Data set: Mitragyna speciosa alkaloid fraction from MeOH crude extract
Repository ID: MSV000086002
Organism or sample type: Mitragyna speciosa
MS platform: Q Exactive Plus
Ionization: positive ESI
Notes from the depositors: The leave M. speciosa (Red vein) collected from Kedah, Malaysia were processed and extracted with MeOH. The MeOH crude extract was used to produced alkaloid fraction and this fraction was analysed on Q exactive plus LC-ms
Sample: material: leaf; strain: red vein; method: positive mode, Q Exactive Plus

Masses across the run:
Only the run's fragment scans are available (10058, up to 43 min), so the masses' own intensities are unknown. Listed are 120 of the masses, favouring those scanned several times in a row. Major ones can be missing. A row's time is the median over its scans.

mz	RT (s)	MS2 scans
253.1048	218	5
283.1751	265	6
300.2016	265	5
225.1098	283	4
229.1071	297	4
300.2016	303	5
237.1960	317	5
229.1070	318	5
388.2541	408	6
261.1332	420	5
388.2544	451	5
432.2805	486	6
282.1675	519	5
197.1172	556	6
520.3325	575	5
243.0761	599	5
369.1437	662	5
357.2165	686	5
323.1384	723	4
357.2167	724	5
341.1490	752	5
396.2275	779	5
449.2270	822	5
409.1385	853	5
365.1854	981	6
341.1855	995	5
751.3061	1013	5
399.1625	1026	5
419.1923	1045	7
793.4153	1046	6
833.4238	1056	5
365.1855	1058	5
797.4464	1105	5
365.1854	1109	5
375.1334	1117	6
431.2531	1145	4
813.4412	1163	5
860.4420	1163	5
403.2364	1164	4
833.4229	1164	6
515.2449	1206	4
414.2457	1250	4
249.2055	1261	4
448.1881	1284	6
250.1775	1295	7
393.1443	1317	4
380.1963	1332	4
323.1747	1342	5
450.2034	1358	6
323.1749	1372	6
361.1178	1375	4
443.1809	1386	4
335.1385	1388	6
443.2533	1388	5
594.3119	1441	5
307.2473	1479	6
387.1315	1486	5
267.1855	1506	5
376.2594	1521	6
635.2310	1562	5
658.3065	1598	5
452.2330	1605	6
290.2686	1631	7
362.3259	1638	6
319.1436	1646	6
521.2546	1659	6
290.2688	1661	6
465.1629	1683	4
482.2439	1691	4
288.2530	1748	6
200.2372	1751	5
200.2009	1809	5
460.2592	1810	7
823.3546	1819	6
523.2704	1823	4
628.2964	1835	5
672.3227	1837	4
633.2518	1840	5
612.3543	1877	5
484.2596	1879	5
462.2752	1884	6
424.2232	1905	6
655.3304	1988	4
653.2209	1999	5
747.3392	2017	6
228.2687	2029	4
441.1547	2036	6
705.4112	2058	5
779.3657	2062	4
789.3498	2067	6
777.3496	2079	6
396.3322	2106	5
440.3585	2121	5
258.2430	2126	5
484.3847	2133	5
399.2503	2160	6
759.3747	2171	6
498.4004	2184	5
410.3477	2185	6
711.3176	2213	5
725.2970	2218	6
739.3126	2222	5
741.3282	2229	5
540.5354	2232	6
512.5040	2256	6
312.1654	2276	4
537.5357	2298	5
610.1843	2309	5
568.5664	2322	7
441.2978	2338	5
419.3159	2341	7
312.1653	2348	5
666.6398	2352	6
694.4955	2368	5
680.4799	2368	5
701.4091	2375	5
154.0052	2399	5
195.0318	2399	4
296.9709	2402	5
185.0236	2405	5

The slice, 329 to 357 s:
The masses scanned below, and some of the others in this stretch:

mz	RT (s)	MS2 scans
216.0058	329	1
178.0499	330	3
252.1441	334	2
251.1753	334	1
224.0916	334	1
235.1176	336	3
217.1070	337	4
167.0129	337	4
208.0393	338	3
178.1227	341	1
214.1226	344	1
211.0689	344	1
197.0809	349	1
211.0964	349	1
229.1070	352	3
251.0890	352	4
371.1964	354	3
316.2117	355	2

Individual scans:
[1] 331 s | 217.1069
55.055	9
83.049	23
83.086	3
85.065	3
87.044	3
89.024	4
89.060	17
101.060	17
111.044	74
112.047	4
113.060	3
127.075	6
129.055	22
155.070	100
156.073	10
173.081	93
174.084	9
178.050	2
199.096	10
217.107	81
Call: Ion formula C10H17O5+; adduct and structure open.
Peak assignments: 55.055 C4H7+ (loss of C6H10O5); 83.049 C5H7O+ (loss of C5H10O4); 89.024 C3H5O3+ (loss of C7H12O2); 89.060 C4H9O2+ (loss of C6H8O3); 101.060 C5H9O2+ (loss of C5H8O3); 111.044 C6H7O2+ (loss of C4H10O3); 127.075 C7H11O2+ (loss of C3H6O3); 129.055 C6H9O3+ (loss of C4H8O2); 155.070 C8H11O3+ (loss of C2H6O2); 173.081 C8H13O4+ (loss of C2H4O); 199.096 C10H15O4+ (loss of H2O); 217.107 C10H17O5+ precursor

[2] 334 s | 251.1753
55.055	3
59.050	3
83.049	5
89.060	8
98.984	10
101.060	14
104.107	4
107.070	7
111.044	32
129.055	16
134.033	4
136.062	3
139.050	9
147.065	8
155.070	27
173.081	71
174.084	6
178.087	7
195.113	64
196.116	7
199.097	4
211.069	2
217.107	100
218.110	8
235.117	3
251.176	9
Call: Ion formula probably C14H23N2O2+. Some main peaks are unassigned, so the spectrum may be mixed.

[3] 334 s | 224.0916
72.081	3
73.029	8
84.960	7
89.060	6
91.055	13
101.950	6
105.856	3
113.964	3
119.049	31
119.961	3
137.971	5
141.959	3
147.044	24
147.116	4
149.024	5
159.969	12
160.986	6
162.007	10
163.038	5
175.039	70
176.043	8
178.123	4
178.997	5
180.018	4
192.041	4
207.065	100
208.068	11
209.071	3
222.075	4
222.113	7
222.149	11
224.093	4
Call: Ion formula C11H14NO4+; adduct and structure open.
Peak assignments: 73.029 C3H5O2+ (loss of C8H9NO2); 89.060 C4H9O2+ (loss of C7H5NO2); 91.055 C7H7+ (loss of C4H7NO4); 119.049 C8H7O+ (loss of C3H7NO3); 147.044 C9H7O2+ (loss of C2H7NO2); 149.024 C8H5O3+ (loss of C3H9NO); 175.039 C10H7O3+; 207.065 C11H11O4+ (loss of NH3); 224.093 C11H14NO4+ precursor

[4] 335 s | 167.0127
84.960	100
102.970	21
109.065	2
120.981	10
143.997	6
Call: Reads as inorganic or metal-containing ion.

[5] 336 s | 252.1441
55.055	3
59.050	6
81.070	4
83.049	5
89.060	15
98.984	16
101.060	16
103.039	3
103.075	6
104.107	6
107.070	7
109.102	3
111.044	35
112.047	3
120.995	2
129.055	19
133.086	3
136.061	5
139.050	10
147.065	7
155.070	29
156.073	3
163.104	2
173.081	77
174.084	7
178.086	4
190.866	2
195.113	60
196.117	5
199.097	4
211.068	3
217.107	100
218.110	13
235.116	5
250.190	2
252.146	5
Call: [M+NH4]+ of C10H18O6; a weak lead is 6-[2-(2-hydroxyethoxy)ethoxy]-6-oxohexanoic acid, O=C(O)CCCCC(=O)OCCOCCO or something close to it.
Peak assignments: 59.050 C3H7O+ (loss of C7H15NO5); 81.070 C6H9+; 83.049 C5H7O+; 89.060 C4H9O2+ (loss of C6H13NO4); 101.060 C5H9O2+ (loss of C5H13NO4); 103.075 C5H11O2+ (loss of C5H11NO4); 107.070 C4H11O3+ (loss of C6H11NO3); 111.044 C6H7O2+; 129.055 C6H9O3+; 147.065 C6H11O4+ (loss of C4H11NO2); 155.070 C8H11O3+; 173.081 C8H13O4+; 199.097 C10H15O4+ (loss of 2 H2O + NH3); 217.107 C10H17O5+ (loss of H2O + NH3); 252.146 C10H22NO6+ precursor
Candidates for C10H18O6 [M+NH4]+, with the chance of each: 41% 6-[2-(2-hydroxyethoxy)ethoxy]-6-oxohexanoic acid, O=C(O)CCCCC(=O)OCCOCCO; 22% bis(2-hydroxyethyl) hexanedioate, O=C(CCCCC(=O)OCCO)OCCO; 4% bis(2-hydroxyethyl) 3-methylpentanedioate, CC(CC(=O)OCCO)CC(=O)OCCO; 33% other

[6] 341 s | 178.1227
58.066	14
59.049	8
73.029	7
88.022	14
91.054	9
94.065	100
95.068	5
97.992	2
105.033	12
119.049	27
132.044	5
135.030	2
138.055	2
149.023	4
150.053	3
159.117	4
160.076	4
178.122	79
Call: Ion C11H16NO+, likely [M+H]+ of C11H15NO; structure open.
Peak assignments: 58.066 C3H8N+ (loss of C8H8O); 59.049 C3H7O+ (loss of C8H9N); 91.054 C7H7+ (loss of C4H9NO); 94.065 C6H8N+ (loss of C5H8O); 105.033 C7H5O+ (loss of C4H11N); 119.049 C8H7O+ (loss of C3H9N); 178.122 C11H16NO+ precursor
Candidates for C11H15NO [M+H]+, with the chance of each: 9% N-(4-propan-2-ylphenyl)acetamide, CC(=O)Nc1ccc(C(C)C)cc1; 7% 3-methyl-N-phenylbutanamide, CC(C)CC(=O)Nc1ccccc1; 4% 4-methyl-N-propan-2-ylbenzamide, Cc1ccc(C(=O)NC(C)C)cc1; 80% other

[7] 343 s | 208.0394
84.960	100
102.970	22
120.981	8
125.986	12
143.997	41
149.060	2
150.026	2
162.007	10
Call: Probably not a sample metabolite as such: calcium adduct ion, CaC7H10N3O2+.

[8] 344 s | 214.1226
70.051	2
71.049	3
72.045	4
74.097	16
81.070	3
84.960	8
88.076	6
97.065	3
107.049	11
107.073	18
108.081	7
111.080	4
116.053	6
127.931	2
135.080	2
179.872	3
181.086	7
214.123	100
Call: Ion formula probably C14H16NO+.
Peak assignments: 71.049 C4H7O+ (loss of C10H9N); 72.045 C3H6NO+ (loss of C11H10); 81.070 C6H9+ (loss of C8H7NO); 88.076 C4H10NO+ (loss of C10H6); 97.065 C6H9O+ (loss of C8H7N); 107.049 C7H7O+ (loss of C7H9N); 107.073 C7H9N+•; 108.081 C7H10N+ (loss of C7H6O); 111.080 C7H11O+ (loss of C7H5N); 135.080 C9H11O+ (loss of C5H5N); 214.123 C14H16NO+ precursor
Candidates for C14H15NO [M+H]+, with the chance of each: 5% 5-methyl-2-(4-methylphenoxy)aniline, Cc1ccc(Oc2ccc(C)cc2N)cc1; 4% Cc1cccc(CCc2ccccc2O)n1 (in silico); 3% Cc1cccc(CCc2cccc(O)c2)n1 (in silico); 88% other

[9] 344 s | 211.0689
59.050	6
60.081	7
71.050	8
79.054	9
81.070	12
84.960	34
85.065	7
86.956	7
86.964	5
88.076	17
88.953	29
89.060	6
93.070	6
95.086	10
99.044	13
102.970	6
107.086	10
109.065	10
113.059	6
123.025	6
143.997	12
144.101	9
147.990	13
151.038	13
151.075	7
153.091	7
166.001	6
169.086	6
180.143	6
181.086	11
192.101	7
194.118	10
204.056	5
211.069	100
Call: Small ions: 99.044 C5H7O2+, 89.060 C4H9O2+, 88.076 C4H10NO+, 71.050 C4H7O+, 60.081 C3H10N+, 59.050 C3H7O+. No formula scored well. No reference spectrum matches.

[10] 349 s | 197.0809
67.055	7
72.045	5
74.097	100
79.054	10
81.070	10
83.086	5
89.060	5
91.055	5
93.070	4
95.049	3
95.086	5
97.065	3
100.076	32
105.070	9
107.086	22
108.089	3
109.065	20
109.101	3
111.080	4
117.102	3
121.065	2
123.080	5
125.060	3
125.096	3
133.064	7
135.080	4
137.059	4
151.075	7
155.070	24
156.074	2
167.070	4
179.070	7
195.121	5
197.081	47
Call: Ion C10H13O4+, likely [M+H]+ of C10H12O4; structure open.

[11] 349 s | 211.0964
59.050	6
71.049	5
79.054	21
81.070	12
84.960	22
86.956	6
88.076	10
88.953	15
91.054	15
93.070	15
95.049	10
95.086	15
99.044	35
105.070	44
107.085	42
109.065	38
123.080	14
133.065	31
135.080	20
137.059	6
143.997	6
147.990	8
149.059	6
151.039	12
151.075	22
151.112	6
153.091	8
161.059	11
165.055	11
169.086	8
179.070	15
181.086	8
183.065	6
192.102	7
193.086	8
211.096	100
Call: Ion formula C11H15O4+; adduct and structure open.
Peak assignments: 59.050 C3H7O+ (loss of C8H8O3); 71.049 C4H7O+ (loss of C7H8O3); 79.054 C6H7+ (loss of C5H8O4); 81.070 C6H9+ (loss of C5H6O4); 91.054 C7H7+ (loss of C4H8O4); 93.070 C7H9+ (loss of C4H6O4); 95.049 C6H7O+ (loss of C5H8O3); 95.086 C7H11+ (loss of C4H4O4); 99.044 C5H7O2+ (loss of C6H8O2); 105.070 C8H9+ (loss of C3H6O4); 107.085 C8H11+ (loss of C3H4O4); 109.065 C7H9O+ (loss of C4H6O3); 123.080 C8H11O+ (loss of C3H4O3); 133.065 C9H9O+ (loss of C2H6O3); 135.080 C9H11O+ (loss of C2H4O3); 137.059 C8H9O2+ (loss of C3H6O2); 151.039 C8H7O3+ (loss of C3H8O); 151.075 C9H11O2+ (loss of C2H4O2); 153.091 C9H13O2+ (loss of C2H2O2); 161.059 C10H9O2+; 165.055 C9H9O3+ (loss of C2H6O); 169.086 C9H13O3+ (loss of C2H2O); 179.070 C10H11O3+ (loss of CH4O); 181.086 C10H13O3+ (loss of CH2O); 183.065 C9H11O4+ (loss of C2H4); 193.086 C11H13O3+ (loss of H2O); 211.096 C11H15O4+ precursor

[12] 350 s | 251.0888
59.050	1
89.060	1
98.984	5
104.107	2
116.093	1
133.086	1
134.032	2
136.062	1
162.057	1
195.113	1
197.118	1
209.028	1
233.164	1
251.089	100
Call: Ion formula C11H16NaO5+; adduct and structure open. Another ion of the same compound would help confirm this.

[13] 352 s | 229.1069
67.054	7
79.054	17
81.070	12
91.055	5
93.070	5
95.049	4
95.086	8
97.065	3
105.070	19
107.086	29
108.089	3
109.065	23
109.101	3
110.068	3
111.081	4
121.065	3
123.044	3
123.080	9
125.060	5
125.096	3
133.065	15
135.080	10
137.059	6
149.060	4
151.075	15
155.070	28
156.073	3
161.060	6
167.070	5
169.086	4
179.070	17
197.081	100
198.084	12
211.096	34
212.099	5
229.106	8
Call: Ion C11H17O5+, likely [M+H]+ of C11H16O5; structure open.
Peak assignments: 67.054 C5H7+ (loss of C6H10O5); 79.054 C6H7+ (loss of C5H10O5); 81.070 C6H9+ (loss of C5H8O5); 91.055 C7H7+ (loss of C4H10O5); 93.070 C7H9+ (loss of C4H8O5); 95.086 C7H11+ (loss of C4H6O5); 105.070 C8H9+ (loss of C3H8O5); 107.086 C8H11+ (loss of C3H6O5); 109.065 C7H9O+ (loss of C4H8O4); 123.080 C8H11O+ (loss of C3H6O4); 125.060 C7H9O2+ (loss of C4H8O3); 133.065 C9H9O+; 135.080 C9H11O+ (loss of C2H6O4); 137.059 C8H9O2+ (loss of C3H8O3); 149.060 C9H9O2+; 151.075 C9H11O2+ (loss of C2H6O3); 155.070 C8H11O3+ (loss of C3H6O2); 161.060 C10H9O2+; 167.070 C9H11O3+ (loss of C2H6O2); 169.086 C9H13O3+ (loss of C2H4O2); 179.070 C10H11O3+; 197.081 C10H13O4+ (loss of CH4O); 211.096 C11H15O4+ (loss of H2O); 229.106 C11H17O5+ precursor

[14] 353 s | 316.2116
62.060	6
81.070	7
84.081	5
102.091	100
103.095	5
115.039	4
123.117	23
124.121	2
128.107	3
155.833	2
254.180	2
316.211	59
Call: Ion C16H30NO5+, likely [M+H]+ of C16H29NO5; structure open.
Peak assignments: 62.060 C2H8NO+; 81.070 C6H9+; 84.081 C5H10N+; 102.091 C5H12NO+; 115.039 C5H7O3+; 123.117 C9H15+ (loss of C7H15NO5); 316.211 C16H30NO5+ precursor
Candidates for C16H29NO5 [M+H]+, with the chance of each: 11% COC(=O)CCC(=O)OCCN1C(C)(C)CC(O)CC1(C)C; 3% CC1(C)CC(OC(=O)CCCC(=O)O)CC(C)(C)N1CCO (in silico); 3% COC(=O)CCC(=O)OC1CC(C)(C)N(CCO)C(C)(C)C1 (in silico); 83% other

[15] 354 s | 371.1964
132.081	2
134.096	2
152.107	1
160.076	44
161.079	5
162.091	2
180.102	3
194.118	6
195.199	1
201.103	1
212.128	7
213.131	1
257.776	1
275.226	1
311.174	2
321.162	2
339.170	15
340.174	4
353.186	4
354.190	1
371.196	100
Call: Ion C21H27N2O4+, likely [M+H]+ of C21H26N2O4; structure open.
Peak assignments: 132.081 C9H10N+; 134.096 C9H12N+; 160.076 C10H10NO+; 180.102 C10H14NO2+ (loss of C11H13NO2); 194.118 C11H16NO2+ (loss of C10H11NO2); 212.128 C11H18NO3+ (loss of C10H9NO); 339.170 C20H23N2O3+ (loss of CH4O); 353.186 C21H25N2O3+ (loss of H2O); 371.196 C21H27N2O4+ precursor
Candidates for C21H26N2O4 [M+H]+, with the chance of each: 6% COC(=O)C1C(O)CCC2CN3CCc4c([nH]c5ccc(O)cc45)C3CC21; 4% COC(=O)C1C(O)CCC2CN3CCc4c(n(O)c5ccccc45)C3CC21; 90% other

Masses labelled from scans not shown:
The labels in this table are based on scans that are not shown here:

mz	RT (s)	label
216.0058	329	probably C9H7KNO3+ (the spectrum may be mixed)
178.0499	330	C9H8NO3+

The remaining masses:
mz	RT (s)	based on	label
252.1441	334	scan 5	tentatively 6-[2-(2-hydroxyethoxy)ethoxy]-6-oxohexanoic acid or an isomer, C10H18O6 [M+NH4]+, usually a lab contaminant
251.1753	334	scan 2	tentatively C14H23N2O2+ (the spectrum may be mixed)
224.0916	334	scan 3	C11H14NO4+
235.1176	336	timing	probably [M+H]+ of the molecule that gives 252.1441 (C10H18O6), usually a lab contaminant
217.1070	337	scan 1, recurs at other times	C10H17O5+ (perhaps background, or a peak's tail)
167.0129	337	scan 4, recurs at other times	probably an inorganic or metal-containing ion (perhaps background, or a peak's tail)
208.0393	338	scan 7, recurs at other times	probably a calcium adduct ion (perhaps background, or a peak's tail)
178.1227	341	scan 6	probably C11H15NO [M+H]+
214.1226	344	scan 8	tentatively C14H16NO+
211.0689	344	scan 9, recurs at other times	not assigned (perhaps background, or a peak's tail)
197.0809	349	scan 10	probably C10H12O4 [M+H]+
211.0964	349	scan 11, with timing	probably [M+H-H2O]+ of the molecule that gives 229.1070 (C11H16O5)
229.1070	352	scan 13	probably C11H16O5 [M+H]+
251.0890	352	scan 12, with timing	probably [M+Na]+ of the molecule that gives 229.1070 (C11H16O5)
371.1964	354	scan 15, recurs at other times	probably C21H26N2O4 [M+H]+ (perhaps background, or a peak's tail)
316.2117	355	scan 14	probably C16H29NO5 [M+H]+

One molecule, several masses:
- At 334 s, 2 masses probably come from one molecule, tentatively 6-[2-(2-hydroxyethoxy)ethoxy]-6-oxohexanoic acid or an isomer (C10H18O6), usually a lab contaminant: 252.1441 [M+NH4]+ and 235.1176 [M+H]+.
- At 352 s, 3 masses probably come from one molecule, C11H16O5: 229.1070 [M+H]+, 251.0890 [M+Na]+ and 211.0964 [M+H-H2O]+.